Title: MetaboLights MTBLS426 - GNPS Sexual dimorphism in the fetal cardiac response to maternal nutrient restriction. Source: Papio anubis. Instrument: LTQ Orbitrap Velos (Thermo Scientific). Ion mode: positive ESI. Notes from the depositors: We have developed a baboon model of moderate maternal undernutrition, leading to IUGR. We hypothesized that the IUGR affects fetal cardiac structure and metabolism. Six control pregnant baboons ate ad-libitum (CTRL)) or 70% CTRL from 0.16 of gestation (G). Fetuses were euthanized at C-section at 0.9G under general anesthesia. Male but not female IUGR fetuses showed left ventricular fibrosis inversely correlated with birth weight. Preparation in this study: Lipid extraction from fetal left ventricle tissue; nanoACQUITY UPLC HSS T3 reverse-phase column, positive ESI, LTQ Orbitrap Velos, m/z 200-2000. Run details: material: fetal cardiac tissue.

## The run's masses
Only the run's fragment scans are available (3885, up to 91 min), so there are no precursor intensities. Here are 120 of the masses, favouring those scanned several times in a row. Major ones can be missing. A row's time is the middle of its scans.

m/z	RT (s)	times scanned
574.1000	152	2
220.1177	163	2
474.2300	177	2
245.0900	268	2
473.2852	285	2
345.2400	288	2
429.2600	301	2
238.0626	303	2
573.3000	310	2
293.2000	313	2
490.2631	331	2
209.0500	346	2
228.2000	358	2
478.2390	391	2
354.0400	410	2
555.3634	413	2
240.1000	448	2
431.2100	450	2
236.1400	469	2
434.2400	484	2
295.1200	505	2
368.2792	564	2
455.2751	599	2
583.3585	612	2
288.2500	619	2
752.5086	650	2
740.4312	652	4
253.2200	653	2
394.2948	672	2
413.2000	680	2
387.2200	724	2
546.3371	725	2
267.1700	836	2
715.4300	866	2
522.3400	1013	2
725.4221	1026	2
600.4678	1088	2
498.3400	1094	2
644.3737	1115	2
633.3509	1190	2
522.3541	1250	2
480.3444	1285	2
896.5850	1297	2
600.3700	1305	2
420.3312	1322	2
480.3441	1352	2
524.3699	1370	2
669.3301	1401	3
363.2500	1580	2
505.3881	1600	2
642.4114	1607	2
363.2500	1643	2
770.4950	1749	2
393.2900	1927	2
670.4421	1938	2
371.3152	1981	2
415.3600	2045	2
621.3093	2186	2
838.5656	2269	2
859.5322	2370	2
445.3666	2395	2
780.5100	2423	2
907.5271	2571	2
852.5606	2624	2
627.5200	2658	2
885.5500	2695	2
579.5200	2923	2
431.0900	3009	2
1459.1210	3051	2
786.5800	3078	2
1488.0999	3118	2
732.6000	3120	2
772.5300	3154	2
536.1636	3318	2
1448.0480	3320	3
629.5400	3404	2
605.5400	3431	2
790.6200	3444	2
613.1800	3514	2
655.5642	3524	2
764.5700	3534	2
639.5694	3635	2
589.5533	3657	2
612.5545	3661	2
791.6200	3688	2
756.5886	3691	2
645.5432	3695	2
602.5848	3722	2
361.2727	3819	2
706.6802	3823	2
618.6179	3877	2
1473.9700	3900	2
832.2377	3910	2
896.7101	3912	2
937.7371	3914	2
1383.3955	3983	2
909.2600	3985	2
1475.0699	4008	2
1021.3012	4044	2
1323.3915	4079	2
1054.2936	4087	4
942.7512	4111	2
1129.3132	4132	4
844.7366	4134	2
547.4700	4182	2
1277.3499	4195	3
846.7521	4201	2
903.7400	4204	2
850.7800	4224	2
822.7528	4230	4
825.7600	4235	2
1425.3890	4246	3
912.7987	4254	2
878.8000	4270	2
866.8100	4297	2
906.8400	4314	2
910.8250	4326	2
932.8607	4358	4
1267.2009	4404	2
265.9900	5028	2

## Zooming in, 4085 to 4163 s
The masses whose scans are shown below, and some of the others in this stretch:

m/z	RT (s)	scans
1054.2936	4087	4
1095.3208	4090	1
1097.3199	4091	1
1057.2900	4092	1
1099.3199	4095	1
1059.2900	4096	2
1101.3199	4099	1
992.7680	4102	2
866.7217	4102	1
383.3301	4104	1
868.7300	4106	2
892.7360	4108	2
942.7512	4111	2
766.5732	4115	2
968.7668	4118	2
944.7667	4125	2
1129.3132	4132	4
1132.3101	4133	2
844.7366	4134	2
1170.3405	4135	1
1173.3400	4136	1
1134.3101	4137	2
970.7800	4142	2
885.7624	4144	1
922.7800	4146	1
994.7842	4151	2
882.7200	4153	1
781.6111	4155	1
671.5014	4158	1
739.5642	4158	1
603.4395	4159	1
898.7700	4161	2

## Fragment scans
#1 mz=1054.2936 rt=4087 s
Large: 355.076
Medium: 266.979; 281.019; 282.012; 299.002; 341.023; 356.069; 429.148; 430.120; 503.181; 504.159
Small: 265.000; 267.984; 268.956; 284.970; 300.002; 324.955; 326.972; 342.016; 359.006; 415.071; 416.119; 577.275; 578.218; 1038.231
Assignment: Reads as siloxane background ion. This scan alone may not settle the call.

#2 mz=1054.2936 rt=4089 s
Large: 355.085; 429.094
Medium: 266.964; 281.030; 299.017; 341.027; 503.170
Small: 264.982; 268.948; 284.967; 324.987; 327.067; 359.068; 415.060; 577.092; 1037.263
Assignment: Reads as siloxane background ion. This scan alone may not settle the call.

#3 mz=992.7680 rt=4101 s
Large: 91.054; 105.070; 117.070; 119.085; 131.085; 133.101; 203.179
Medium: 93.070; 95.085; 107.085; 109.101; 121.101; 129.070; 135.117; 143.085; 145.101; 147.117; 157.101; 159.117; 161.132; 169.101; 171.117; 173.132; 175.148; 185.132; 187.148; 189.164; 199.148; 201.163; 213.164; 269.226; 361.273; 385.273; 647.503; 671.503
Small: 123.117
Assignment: Lipid: TG 62:14 (C65H98O6, [M+NH4]+).
Assigned peaks:
  91.054: C7H7+
  93.070: C7H9+
  95.085: C7H11+
  105.070: C8H9+
  107.085: C8H11+
  109.101: C8H13+
  117.070: C9H9+
  119.085: C9H11+
  121.101: C9H13+
  123.117: C9H15+
  129.070: C10H9+
  131.085: C10H11+
  133.101: C10H13+
  135.117: C10H15+
  143.085: C11H11+
  145.101: C11H13+
  147.117: C11H15+
  157.101: C12H13+
  159.117: C12H15+
  161.132: C12H17+
  169.101: C13H13+
  171.117: C13H15+
  173.132: C13H17+
  175.148: C13H19+
  185.132: C14H17+
  187.148: C14H19+
  189.164: C14H21+
  199.148: C15H19+
  201.163: C15H21+
  203.179: C15H23+
  213.164: C16H21+
  269.226: C20H29+
  361.273: C23H37O3+
  385.273: C25H37O3+
  647.503: C43H67O4+
  671.503: C45H67O4+

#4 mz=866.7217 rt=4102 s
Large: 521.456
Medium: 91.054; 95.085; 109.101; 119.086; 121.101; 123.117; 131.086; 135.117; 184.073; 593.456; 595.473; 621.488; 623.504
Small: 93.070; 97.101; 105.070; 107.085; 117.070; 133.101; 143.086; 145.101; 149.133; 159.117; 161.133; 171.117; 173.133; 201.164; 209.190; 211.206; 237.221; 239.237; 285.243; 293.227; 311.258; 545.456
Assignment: triacylglycerol; TG 52:7; C55H92O6; [M+NH4]+.
Assigned peaks:
  91.054: C7H7+
  93.070: C7H9+
  95.085: C7H11+
  97.101: C7H13+
  105.070: C8H9+
  107.085: C8H11+
  109.101: C8H13+
  117.070: C9H9+
  119.086: C9H11+
  121.101: C9H13+
  123.117: C9H15+
  131.086: C10H11+
  133.101: C10H13+
  135.117: C10H15+
  143.086: C11H11+
  145.101: C11H13+
  149.133: C11H17+
  159.117: C12H15+
  161.133: C12H17+
  171.117: C13H15+
  173.133: C13H17+
  201.164: C15H21+
  209.190: C14H25O+
  211.206: C14H27O+
  237.221: C16H29O+
  239.237: C16H31O+
  285.243: C17H33O3+
  293.227: C22H29+
  311.258: C19H35O3+
  521.456: C33H61O4+
  545.456: C35H61O4+
  593.456: C39H61O4+
  595.473: C39H63O4+
  621.488: C41H65O4+
  623.504: C41H67O4+

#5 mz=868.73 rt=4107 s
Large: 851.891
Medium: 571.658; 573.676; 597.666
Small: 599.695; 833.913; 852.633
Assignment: Ion formula probably C55H96NO6+. What was isolated is the M+2 isotope of that ion.

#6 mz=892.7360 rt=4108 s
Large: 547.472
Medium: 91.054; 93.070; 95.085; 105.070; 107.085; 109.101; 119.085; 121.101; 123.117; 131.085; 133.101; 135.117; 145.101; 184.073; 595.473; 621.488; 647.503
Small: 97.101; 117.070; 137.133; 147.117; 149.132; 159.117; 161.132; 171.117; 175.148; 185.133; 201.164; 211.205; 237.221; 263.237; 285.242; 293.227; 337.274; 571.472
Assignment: triacylglycerol; TG 54:8; C57H94O6; [M+NH4]+.
Assigned peaks:
  91.054: C7H7+
  93.070: C7H9+
  95.085: C7H11+
  97.101: C7H13+
  105.070: C8H9+
  107.085: C8H11+
  109.101: C8H13+
  117.070: C9H9+
  119.085: C9H11+
  121.101: C9H13+
  123.117: C9H15+
  131.085: C10H11+
  133.101: C10H13+
  135.117: C10H15+
  137.133: C10H17+
  145.101: C11H13+
  147.117: C11H15+
  149.132: C11H17+
  159.117: C12H15+
  161.132: C12H17+
  171.117: C13H15+
  175.148: C13H19+
  185.133: C14H17+
  201.164: C15H21+
  211.205: C14H27O+
  237.221: C16H29O+
  263.237: C18H31O+
  285.242: C17H33O3+
  293.227: C22H29+
  337.274: C21H37O3+
  547.472: C35H63O4+
  571.472: C37H63O4+
  595.473: C39H63O4+
  621.488: C41H65O4+
  647.503: C43H67O4+

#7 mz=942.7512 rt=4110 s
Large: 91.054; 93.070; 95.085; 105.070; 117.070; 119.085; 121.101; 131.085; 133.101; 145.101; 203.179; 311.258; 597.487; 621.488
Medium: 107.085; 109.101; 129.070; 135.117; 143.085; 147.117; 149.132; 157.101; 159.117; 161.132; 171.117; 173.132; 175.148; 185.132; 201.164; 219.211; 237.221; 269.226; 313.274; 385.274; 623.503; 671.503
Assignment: triacylglycerol; TG 58:11; C61H96O6; [M+NH4]+.
Assigned peaks:
  91.054: C7H7+
  93.070: C7H9+
  95.085: C7H11+
  105.070: C8H9+
  107.085: C8H11+
  109.101: C8H13+
  117.070: C9H9+
  119.085: C9H11+
  121.101: C9H13+
  129.070: C10H9+
  131.085: C10H11+
  133.101: C10H13+
  135.117: C10H15+
  143.085: C11H11+
  145.101: C11H13+
  147.117: C11H15+
  149.132: C11H17+
  157.101: C12H13+
  159.117: C12H15+
  161.132: C12H17+
  171.117: C13H15+
  173.132: C13H17+
  175.148: C13H19+
  185.132: C14H17+
  201.164: C15H21+
  203.179: C15H23+
  219.211: C16H27+
  237.221: C16H29O+
  269.226: C20H29+
  311.258: C19H35O3+
  313.274: C19H37O3+
  385.274: C25H37O3+
  597.487: C39H65O4+
  621.488: C41H65O4+
  623.503: C41H67O4+
  671.503: C45H67O4+

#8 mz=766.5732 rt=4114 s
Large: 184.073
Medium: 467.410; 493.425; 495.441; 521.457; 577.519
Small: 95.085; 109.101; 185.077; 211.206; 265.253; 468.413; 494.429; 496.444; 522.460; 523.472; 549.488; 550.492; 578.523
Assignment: Level 3: PC O-36:5 | C44H80NO7P | [M+H]+.
Assigned peaks:
  95.085: C7H11+
  109.101: C8H13+
  184.073: C5H15NO4P+
  467.410: C29H55O4+
  493.425: C31H57O4+
  495.441: C31H59O4+
  521.457: C33H61O4+
  523.472: C33H63O4+
  549.488: C35H65O4+
  577.519: C37H69O4+

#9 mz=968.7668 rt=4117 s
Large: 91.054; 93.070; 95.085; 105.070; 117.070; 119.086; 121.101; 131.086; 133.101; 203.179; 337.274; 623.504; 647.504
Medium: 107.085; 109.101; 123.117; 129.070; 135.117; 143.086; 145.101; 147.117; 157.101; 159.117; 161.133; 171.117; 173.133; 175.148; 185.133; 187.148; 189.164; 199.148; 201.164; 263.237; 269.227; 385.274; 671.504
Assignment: Level 3: TG 60:12 | C63H98O6 | [M+NH4]+.
Assigned peaks:
  91.054: C7H7+
  93.070: C7H9+
  95.085: C7H11+
  105.070: C8H9+
  107.085: C8H11+
  109.101: C8H13+
  117.070: C9H9+
  119.086: C9H11+
  121.101: C9H13+
  123.117: C9H15+
  129.070: C10H9+
  131.086: C10H11+
  133.101: C10H13+
  135.117: C10H15+
  143.086: C11H11+
  145.101: C11H13+
  147.117: C11H15+
  157.101: C12H13+
  159.117: C12H15+
  161.133: C12H17+
  171.117: C13H15+
  173.133: C13H17+
  175.148: C13H19+
  185.133: C14H17+
  187.148: C14H19+
  189.164: C14H21+
  199.148: C15H19+
  201.164: C15H21+
  203.179: C15H23+
  263.237: C18H31O+
  269.227: C20H29+
  337.274: C21H37O3+
  385.274: C25H37O3+
  623.504: C41H67O4+
  647.504: C43H67O4+
  671.504: C45H67O4+

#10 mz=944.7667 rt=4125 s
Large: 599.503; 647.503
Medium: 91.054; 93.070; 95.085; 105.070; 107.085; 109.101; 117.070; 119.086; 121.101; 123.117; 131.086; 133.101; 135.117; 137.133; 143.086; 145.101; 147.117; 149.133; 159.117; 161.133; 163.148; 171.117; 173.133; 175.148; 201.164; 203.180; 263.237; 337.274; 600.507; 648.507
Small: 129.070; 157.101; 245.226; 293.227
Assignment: Level 3: TG 58:10 | C61H98O6 | [M+NH4]+.
Assigned peaks:
  91.054: C7H7+
  93.070: C7H9+
  95.085: C7H11+
  105.070: C8H9+
  107.085: C8H11+
  109.101: C8H13+
  117.070: C9H9+
  119.086: C9H11+
  121.101: C9H13+
  123.117: C9H15+
  129.070: C10H9+
  131.086: C10H11+
  133.101: C10H13+
  135.117: C10H15+
  137.133: C10H17+
  143.086: C11H11+
  145.101: C11H13+
  147.117: C11H15+
  149.133: C11H17+
  157.101: C12H13+
  159.117: C12H15+
  161.133: C12H17+
  163.148: C12H19+
  171.117: C13H15+
  173.133: C13H17+
  175.148: C13H19+
  201.164: C15H21+
  203.180: C15H23+
  245.226: C18H29+
  263.237: C18H31O+
  293.227: C22H29+
  337.274: C21H37O3+
  599.503: C39H67O4+
  647.503: C43H67O4+

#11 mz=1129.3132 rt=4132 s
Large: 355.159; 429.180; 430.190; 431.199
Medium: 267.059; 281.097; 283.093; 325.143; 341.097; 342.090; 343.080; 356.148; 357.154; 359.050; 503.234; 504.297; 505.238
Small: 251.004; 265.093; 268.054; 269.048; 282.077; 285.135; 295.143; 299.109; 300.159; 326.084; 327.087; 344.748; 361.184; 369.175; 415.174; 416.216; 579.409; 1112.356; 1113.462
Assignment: Reads as siloxane background ion. This scan alone may not settle the call.

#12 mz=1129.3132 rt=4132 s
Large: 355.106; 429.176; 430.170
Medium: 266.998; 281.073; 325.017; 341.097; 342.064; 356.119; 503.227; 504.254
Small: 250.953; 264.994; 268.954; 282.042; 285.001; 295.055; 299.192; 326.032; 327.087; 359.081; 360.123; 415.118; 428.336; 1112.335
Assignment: Reads as siloxane background ion. This scan alone may not settle the call.

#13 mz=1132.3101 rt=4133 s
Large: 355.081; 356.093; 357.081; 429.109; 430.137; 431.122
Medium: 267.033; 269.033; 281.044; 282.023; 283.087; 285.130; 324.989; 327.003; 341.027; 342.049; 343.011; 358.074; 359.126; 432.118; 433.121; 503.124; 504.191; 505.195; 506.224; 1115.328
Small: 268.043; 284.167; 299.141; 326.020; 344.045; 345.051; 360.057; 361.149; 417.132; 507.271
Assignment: Reads as siloxane background ion. This scan alone may not settle the call.

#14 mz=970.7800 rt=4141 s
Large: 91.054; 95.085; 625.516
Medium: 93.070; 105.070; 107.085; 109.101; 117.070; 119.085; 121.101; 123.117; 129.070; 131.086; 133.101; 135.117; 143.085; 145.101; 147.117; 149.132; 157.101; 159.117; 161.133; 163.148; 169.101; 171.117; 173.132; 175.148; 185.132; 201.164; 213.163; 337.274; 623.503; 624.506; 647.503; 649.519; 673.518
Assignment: triacylglycerol; TG 60:11; C63H100O6; [M+NH4]+.
Assigned peaks:
  91.054: C7H7+
  93.070: C7H9+
  95.085: C7H11+
  105.070: C8H9+
  107.085: C8H11+
  109.101: C8H13+
  117.070: C9H9+
  119.085: C9H11+
  121.101: C9H13+
  123.117: C9H15+
  129.070: C10H9+
  131.086: C10H11+
  133.101: C10H13+
  135.117: C10H15+
  143.085: C11H11+
  145.101: C11H13+
  147.117: C11H15+
  149.132: C11H17+
  157.101: C12H13+
  159.117: C12H15+
  161.133: C12H17+
  163.148: C12H19+
  169.101: C13H13+
  171.117: C13H15+
  173.132: C13H17+
  175.148: C13H19+
  185.132: C14H17+
  201.164: C15H21+
  213.163: C16H21+
  337.274: C21H37O3+
  623.503: C41H67O4+
  625.516: C41H69O4+
  647.503: C43H67O4+
  649.519: C43H69O4+
  673.518: C45H69O4+

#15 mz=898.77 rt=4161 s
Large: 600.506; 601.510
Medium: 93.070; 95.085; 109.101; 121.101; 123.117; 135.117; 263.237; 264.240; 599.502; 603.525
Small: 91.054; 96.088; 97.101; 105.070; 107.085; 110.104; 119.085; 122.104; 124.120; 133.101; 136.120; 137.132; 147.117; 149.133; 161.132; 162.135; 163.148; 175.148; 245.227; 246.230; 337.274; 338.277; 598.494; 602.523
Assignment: Ion formula probably C57H102NO6+. What was isolated is the M+2 isotope of that ion.

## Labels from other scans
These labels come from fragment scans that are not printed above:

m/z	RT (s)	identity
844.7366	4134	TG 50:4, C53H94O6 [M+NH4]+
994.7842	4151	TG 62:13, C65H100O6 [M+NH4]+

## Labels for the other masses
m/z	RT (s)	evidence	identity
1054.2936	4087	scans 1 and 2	probably a siloxane background ion
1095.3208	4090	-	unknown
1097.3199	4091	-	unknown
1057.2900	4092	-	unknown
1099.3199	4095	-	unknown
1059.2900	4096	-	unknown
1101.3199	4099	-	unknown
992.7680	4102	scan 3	TG 62:14, C65H98O6 [M+NH4]+
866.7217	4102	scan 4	TG 52:7, C55H92O6 [M+NH4]+
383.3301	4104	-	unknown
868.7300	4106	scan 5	perhaps an isotope peak of C55H96NO6+
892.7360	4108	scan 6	TG 54:8, C57H94O6 [M+NH4]+
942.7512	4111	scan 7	TG 58:11, C61H96O6 [M+NH4]+
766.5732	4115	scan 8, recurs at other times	PC O-36:5, C44H80NO7P [M+H]+ (perhaps background, or a peak's tail)
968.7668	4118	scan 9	TG 60:12, C63H98O6 [M+NH4]+
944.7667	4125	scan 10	TG 58:10, C61H98O6 [M+NH4]+
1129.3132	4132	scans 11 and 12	probably a siloxane background ion
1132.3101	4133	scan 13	probably a siloxane background ion
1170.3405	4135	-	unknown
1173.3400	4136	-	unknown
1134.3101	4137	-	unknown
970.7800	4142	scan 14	TG 60:11, C63H100O6 [M+NH4]+
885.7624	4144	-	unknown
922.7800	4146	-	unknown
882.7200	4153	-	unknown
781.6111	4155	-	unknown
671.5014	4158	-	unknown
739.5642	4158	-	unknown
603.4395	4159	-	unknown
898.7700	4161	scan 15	perhaps an isotope peak of C57H102NO6+